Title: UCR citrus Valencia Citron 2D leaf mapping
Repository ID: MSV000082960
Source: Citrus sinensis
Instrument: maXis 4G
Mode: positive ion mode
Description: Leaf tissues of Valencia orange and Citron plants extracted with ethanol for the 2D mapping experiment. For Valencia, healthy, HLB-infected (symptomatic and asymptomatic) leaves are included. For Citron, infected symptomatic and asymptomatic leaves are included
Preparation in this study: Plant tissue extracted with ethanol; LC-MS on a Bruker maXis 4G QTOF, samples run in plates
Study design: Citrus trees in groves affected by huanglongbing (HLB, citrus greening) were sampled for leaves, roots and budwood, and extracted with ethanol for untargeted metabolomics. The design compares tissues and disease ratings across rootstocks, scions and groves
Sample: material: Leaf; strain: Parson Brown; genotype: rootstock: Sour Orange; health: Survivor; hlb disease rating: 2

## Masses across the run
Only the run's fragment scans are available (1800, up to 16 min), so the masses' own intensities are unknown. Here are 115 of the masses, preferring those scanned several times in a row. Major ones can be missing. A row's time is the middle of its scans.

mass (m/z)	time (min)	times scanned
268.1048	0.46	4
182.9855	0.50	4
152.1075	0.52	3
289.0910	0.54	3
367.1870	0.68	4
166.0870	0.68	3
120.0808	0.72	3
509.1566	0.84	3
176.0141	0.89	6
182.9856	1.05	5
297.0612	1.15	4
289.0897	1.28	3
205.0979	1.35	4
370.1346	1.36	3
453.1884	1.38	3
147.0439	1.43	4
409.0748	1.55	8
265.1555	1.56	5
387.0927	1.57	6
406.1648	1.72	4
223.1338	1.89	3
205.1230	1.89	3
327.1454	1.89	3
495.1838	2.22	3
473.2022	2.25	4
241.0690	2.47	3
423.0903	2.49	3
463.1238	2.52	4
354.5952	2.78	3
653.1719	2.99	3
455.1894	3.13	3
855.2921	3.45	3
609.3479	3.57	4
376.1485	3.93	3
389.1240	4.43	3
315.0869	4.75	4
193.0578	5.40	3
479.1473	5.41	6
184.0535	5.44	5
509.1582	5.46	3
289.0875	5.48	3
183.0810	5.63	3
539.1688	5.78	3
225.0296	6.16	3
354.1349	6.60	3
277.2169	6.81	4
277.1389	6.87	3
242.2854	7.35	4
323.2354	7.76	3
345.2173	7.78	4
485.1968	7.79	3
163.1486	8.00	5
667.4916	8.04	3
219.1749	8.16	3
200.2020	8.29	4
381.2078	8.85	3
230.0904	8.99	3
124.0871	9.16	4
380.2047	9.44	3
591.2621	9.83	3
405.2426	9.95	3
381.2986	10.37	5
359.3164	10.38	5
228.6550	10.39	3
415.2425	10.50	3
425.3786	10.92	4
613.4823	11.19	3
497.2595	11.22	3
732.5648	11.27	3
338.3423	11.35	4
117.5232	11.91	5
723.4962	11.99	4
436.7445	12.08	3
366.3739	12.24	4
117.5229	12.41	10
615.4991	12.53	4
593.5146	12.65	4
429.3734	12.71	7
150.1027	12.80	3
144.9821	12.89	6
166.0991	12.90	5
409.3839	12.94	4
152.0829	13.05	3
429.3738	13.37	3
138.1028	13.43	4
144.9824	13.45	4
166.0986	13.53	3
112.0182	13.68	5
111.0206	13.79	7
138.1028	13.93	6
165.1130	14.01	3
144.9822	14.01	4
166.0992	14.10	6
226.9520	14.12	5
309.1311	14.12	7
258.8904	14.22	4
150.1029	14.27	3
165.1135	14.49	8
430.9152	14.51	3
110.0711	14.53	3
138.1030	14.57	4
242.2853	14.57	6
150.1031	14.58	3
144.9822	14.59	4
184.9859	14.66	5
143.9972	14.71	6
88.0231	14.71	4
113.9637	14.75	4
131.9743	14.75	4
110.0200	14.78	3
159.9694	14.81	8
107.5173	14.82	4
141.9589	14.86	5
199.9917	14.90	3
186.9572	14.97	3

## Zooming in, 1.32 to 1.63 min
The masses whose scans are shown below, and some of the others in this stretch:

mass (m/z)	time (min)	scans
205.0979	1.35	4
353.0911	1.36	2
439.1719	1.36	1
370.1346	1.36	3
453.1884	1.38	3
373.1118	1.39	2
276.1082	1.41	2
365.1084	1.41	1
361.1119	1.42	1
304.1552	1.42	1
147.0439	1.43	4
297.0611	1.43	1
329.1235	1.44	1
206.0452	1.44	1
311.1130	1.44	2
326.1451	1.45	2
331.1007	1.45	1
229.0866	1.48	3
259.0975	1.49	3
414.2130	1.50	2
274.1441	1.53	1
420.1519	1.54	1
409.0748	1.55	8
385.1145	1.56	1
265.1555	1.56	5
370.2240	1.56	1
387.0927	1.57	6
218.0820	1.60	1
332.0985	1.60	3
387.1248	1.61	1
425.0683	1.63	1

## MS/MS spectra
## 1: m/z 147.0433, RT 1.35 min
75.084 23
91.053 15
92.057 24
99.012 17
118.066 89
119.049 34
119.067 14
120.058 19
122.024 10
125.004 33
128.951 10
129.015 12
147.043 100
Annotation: The ion is C9H7O2+. This scan alone may not settle the call.

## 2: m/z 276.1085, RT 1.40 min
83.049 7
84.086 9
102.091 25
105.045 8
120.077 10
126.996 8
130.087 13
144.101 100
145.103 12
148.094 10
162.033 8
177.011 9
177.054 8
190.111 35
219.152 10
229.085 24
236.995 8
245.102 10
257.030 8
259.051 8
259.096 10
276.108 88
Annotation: The ion is C11H18NO7+. This scan alone may not settle the call. Confidence 0.91.
Fragment ions:
276.108: precursor
177.054: C10H9O3+
144.101: C7H14NO2+
130.087: C6H12NO2+
102.091: C5H12NO+
83.049: C5H7O+

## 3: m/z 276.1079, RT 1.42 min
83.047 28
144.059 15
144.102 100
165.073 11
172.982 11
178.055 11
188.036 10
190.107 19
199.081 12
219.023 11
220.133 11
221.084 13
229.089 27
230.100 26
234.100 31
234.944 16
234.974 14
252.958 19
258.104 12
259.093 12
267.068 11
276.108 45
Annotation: Best ion formula, uncertain: C11H18NO7+. Much of the strong signal is not assigned to this ion.

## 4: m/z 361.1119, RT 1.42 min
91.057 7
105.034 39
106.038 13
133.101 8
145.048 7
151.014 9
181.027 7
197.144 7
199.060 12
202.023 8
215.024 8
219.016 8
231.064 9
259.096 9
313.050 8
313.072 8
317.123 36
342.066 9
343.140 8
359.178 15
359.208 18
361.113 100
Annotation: Best ion formula, uncertain: C15H21O10+. This spectrum alone may not be enough to confirm it.

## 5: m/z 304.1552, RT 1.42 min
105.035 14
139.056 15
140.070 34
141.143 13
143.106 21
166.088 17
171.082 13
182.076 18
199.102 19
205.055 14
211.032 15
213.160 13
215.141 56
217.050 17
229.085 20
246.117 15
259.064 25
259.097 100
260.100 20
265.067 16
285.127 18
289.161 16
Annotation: Best ion formula, uncertain: C17H22NO4+. This scan alone may not settle the call. Much of the strong signal is not assigned to this ion.

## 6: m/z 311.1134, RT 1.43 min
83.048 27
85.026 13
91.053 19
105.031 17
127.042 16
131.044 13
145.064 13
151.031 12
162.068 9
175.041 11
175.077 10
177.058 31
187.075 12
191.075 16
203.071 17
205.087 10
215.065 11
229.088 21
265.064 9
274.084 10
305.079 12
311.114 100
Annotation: Best ion formula, uncertain: C15H19O7+. This scan alone may not settle the call.

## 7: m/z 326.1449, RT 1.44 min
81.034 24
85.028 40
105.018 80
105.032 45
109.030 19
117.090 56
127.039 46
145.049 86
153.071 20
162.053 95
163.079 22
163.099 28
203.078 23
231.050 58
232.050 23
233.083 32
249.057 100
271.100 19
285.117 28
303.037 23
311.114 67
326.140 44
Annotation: Best ion formula, uncertain: C12H24NO9+. This scan alone may not settle the call. Confidence 0.85.
Fragment ions:
285.117: C10H21O9+ (C2H3N lost)
271.100: C9H19O9+ (C3H5N lost)
231.050: C9H11O7+
162.053: C9H8NO2+
145.049: C6H9O4+
127.039: C6H7O3+
117.090: C6H13O2+
105.018: C3H5O4+
85.028: C4H5O2+
81.034: C5H5O+

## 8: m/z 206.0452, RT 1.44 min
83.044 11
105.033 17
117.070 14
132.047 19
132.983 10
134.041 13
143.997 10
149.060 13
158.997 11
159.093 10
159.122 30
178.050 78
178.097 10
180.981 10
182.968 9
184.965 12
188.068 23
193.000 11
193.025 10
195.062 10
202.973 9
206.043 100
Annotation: The ion is C10H8NO4+.

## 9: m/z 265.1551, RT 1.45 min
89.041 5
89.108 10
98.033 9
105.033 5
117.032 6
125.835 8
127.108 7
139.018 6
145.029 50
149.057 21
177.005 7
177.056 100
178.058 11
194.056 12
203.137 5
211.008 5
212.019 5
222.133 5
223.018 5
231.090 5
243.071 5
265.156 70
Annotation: [M+H]+ of C14H20N2O3; probably Feruloylputrescine, COc1cc(C=CC(=O)NCCCCN)ccc1O or a near isomer. Confidence 0.75. Likely class: Cinnamic acids and derivatives.
Candidates for C14H20N2O3 [M+H]+, with the chance of each:
Feruloylputrescine, COc1cc(C=CC(=O)NCCCCN)ccc1O 0.43
COc1ccc(C=CC(=O)NCCCCN)cc1O 0.10
not listed 0.47
Fragment ions:
265.156: precursor
177.056: C10H9O3+ (C4H12N2 lost)
145.029: C9H5O2+
105.033: C7H5O+
89.108: C4H13N2+

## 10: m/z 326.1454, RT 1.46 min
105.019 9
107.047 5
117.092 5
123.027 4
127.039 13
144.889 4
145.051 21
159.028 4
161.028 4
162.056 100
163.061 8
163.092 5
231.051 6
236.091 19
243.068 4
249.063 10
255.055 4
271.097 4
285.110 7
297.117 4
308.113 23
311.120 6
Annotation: The ion is C12H24NO9+. This scan alone may not settle the call.

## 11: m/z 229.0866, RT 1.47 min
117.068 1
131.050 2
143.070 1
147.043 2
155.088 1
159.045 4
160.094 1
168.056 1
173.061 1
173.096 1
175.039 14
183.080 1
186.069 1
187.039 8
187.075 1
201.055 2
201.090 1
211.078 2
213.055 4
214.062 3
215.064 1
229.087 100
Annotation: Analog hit: Haplamine | COc1ccc2nc(O)c3c(c2c1)OC(C)(C)C=C3 | [M+H]+ | delta -29.0265 | -CH3N. (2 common, 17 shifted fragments) So [M+H]+ of C14H12O3. The formula is firmer than the structure.
Fragment ions:
229.087: precursor
213.055: C13H9O3+ (CH4 lost)
201.090: C13H13O2+ (CO lost)
201.055: C12H9O3+ (C2H4 lost)
187.075: C12H11O2+ (C2H2O lost)
187.039: C11H7O3+ (C3H6 lost)
183.080: C13H11O+ (CH2O2 lost)
175.039: C10H7O3+ (C4H6 lost)
173.096: C12H13O+ (C2O2 lost)
173.061: C11H9O2+ (C3H4O lost)
159.045: C10H7O2+ (C4H6O lost)
147.043: C9H7O2+ (C5H6O lost)
131.050: C9H7O+ (C5H6O2 lost)

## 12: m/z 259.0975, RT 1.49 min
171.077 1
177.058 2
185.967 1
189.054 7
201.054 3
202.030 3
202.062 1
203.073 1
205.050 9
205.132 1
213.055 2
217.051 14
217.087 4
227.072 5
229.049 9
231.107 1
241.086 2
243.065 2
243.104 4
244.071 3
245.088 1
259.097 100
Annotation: Likely formula C15H14O4 ([M+H]+, ion C15H15O4+). Confidence 0.70.
Fragment ions:
259.097: precursor
243.065: C14H11O4+ (CH4 lost)
241.086: C15H13O3+ (H2O lost)
229.049: C13H9O4+ (C2H6 lost)
227.072: C14H11O3+ (CH4O lost)
217.087: C13H13O3+ (C2H2O lost)
217.051: C12H9O4+ (C3H6 lost)
213.055: C13H9O3+ (C2H6O lost)
205.050: C11H9O4+ (C4H6 lost)
201.054: C12H9O3+ (C3H6O lost)
189.054: C11H9O3+ (C4H6O lost)

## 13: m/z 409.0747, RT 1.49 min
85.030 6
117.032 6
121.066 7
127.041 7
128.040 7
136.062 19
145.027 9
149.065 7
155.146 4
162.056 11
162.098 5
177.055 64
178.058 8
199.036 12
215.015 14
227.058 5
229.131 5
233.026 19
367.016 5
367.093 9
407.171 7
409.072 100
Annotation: Best ion formula, uncertain: C16H18NaO11+. Confidence 0.60.
Candidates for C16H18O11 [M+Na]+, with the chance of each:
O-Feruloylgalactaric acid, COc1cc(C=CC(=O)OC(C(=O)O)C(O)C(O)C(O)C(=O)O)ccc1O 0.20
not listed 0.80
Fragment ions:
409.072: precursor
233.026: C6H10NaO8+
215.015: C6H8NaO7+
199.036: C10H8NaO3+
177.055: C10H9O3+
117.032: C6H6NaO+
85.030: C4H5O2+

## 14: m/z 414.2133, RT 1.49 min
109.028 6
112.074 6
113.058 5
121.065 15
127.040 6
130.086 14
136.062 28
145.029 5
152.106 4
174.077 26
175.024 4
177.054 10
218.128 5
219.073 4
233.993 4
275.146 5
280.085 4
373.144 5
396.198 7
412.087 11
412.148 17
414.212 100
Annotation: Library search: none. Formula: undetermined.

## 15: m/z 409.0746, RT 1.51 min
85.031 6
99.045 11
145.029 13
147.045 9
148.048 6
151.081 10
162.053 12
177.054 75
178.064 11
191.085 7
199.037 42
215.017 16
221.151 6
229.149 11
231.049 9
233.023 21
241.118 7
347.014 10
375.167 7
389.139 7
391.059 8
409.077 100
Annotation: Best ion formula, uncertain: C16H18NaO11+. Confidence 0.58.
Candidates for C16H18O11 [M+Na]+, with the chance of each:
O-Feruloylgalactaric acid, COc1cc(C=CC(=O)OC(C(=O)O)C(O)C(O)C(O)C(=O)O)ccc1O 0.20
not listed 0.80
Fragment ions:
409.077: precursor
177.054: C10H9O3+
147.045: C9H7O2+
145.029: C9H5O2+
99.045: C5H7O2+

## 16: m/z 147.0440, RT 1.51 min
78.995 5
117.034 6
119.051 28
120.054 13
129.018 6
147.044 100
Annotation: The ion is C9H7O2+.

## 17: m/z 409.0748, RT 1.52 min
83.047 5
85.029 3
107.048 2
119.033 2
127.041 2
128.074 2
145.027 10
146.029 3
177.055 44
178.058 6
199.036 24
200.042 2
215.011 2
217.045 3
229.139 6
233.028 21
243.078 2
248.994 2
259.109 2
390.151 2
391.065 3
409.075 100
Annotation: Likely O-Feruloylgalactaric acid, COc1cc(C=CC(=O)OC(C(=O)O)C(O)C(O)C(O)C(=O)O)ccc1O (C16H18O11, [M+Na]+). Confidence 0.81. Likely class: Organooxygen compounds.
Candidates for C16H18O11 [M+Na]+, with the chance of each:
O-Feruloylgalactaric acid, COc1cc(C=CC(=O)OC(C(=O)O)C(O)C(O)C(O)C(=O)O)ccc1O 0.81
not listed 0.19
Fragment ions:
409.075: precursor
391.065: C16H16NaO10+ (H2O lost)
217.045: C10H10NaO4+
199.036: C10H8NaO3+
177.055: C10H9O3+ feruloyl acylium
119.033: C4H7O4+
85.029: C4H5O2+
83.047: C3H8NaO+

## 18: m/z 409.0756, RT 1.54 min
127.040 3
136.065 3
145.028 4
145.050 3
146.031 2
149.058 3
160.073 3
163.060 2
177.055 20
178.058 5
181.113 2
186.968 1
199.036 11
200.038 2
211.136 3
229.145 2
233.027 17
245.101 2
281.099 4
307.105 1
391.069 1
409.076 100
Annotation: Likely formula C16H18O11 ([M+Na]+, ion C16H18NaO11+). Confidence 0.78.
Candidates for C16H18O11 [M+Na]+, with the chance of each:
O-Feruloylgalactaric acid, COc1cc(C=CC(=O)OC(C(=O)O)C(O)C(O)C(O)C(=O)O)ccc1O 0.19
not listed 0.81
Fragment ions:
409.076: precursor
199.036: C10H8NaO3+
177.055: C10H9O3+
163.060: C6H11O5+
145.050: C6H9O4+
145.028: C9H5O2+

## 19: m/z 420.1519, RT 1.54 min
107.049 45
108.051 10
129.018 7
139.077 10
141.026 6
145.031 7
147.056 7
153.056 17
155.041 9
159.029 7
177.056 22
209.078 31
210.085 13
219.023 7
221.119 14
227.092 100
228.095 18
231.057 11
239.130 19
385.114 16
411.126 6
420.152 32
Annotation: Best ion formula, uncertain: C17H26NO11+. This scan alone may not settle the call. Confidence 0.68.
Fragment ions:
420.152: precursor
385.114: C17H21O10+ (H2O + NH3 lost)
227.092: C11H15O5+
159.029: C6H7O5+
129.018: C5H5O4+
107.049: C7H7O+

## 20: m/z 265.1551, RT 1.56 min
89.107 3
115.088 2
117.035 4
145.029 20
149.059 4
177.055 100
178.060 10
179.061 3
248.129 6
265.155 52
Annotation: Putatively Feruloylputrescine (C14H20N2O3, [M+H]+): COc1cc(C=CC(=O)NCCCCN)ccc1O. Class: Cinnamic acids and derivatives.
Fragment ions:
265.155: precursor
248.129: C14H18NO3+ (NH3 lost)
177.055: C10H9O3+ feruloyl acylium
149.059: C9H9O2+ from *C=Cc1ccc(O)c(OC)c1
145.029: C9H5O2+
115.088: C5H11N2O+ from *C(=O)NCCCCN
89.107: C4H13N2+ from *NCCCCN

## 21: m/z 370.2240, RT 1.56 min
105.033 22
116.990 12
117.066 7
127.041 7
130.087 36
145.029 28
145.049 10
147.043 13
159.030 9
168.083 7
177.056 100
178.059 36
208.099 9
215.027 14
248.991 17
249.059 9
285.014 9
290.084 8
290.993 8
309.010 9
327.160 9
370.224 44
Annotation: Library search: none. Formula: undetermined. Small ions: 130.087 C6H12NO2+.

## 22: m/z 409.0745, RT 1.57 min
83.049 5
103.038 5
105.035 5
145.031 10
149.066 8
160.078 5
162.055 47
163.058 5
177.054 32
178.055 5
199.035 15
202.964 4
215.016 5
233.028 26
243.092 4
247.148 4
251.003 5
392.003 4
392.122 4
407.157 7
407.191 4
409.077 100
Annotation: The ion is C16H18NaO11+. This scan alone may not settle the call.

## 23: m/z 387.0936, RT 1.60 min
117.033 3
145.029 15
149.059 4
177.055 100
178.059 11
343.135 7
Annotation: Elutes with scan 17, and together they fit one molecule, C16H18O11, as [M+Na]+ there and [M+H]+ here. [M+H]+ of C16H18O11; best candidate, uncertain: O-Feruloylgalactaric acid, COc1cc(C=CC(=O)OC(C(=O)O)C(O)C(O)C(O)C(=O)O)ccc1O. Confidence 0.50.
Candidates for C16H18O11 [M+H]+, with the chance of each:
O-Feruloylgalactaric acid, COc1cc(C=CC(=O)OC(C(=O)O)C(O)C(O)C(O)C(=O)O)ccc1O 0.50
not listed 0.50
Fragment ions:
177.055: C10H9O3+
145.029: C9H5O2+

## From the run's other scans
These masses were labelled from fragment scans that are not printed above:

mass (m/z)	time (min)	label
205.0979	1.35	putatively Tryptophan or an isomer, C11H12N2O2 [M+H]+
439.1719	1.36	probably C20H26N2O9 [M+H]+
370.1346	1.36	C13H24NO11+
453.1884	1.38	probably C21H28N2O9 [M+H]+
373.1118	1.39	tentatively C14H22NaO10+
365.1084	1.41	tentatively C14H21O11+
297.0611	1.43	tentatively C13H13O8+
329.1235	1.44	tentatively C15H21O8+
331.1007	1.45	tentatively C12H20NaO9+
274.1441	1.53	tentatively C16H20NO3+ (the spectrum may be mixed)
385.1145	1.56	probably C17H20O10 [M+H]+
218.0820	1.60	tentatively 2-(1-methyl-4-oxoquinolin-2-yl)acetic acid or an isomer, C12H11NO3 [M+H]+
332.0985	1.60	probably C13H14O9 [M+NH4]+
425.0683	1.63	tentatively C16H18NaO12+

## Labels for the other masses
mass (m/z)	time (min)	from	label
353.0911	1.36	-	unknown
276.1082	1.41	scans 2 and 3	probably C11H18NO7+
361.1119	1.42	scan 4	tentatively C15H21O10+
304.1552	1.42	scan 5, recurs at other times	tentatively C17H22NO4+ (the spectrum may be mixed) (perhaps background, or a peak's tail)
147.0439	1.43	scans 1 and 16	probably C9H7O2+
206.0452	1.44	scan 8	probably C10H8NO4+
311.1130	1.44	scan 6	tentatively C15H19O7+
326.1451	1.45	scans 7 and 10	tentatively C12H24NO9+
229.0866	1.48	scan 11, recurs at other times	probably C14H12O3 [M+H]+ (perhaps background, or a peak's tail)
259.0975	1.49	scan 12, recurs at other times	probably C15H14O4 [M+H]+ (perhaps background, or a peak's tail)
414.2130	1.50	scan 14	unknown
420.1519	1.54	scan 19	tentatively C17H26NO11+
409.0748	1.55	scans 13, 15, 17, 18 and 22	likely O-Feruloylgalactaric acid, C16H18O11 [M+Na]+
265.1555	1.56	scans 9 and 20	likely Feruloylputrescine or an isomer, C14H20N2O3 [M+H]+
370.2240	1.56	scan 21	unknown
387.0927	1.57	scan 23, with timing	probably [M+H]+ of the molecule that gives 409.0748 (likely O-Feruloylgalactaric acid)
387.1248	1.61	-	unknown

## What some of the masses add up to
- At 1.55 min, 2 masses probably come from one molecule, likely O-Feruloylgalactaric acid (C16H18O11): 409.0748 [M+Na]+ and 387.0927 [M+H]+.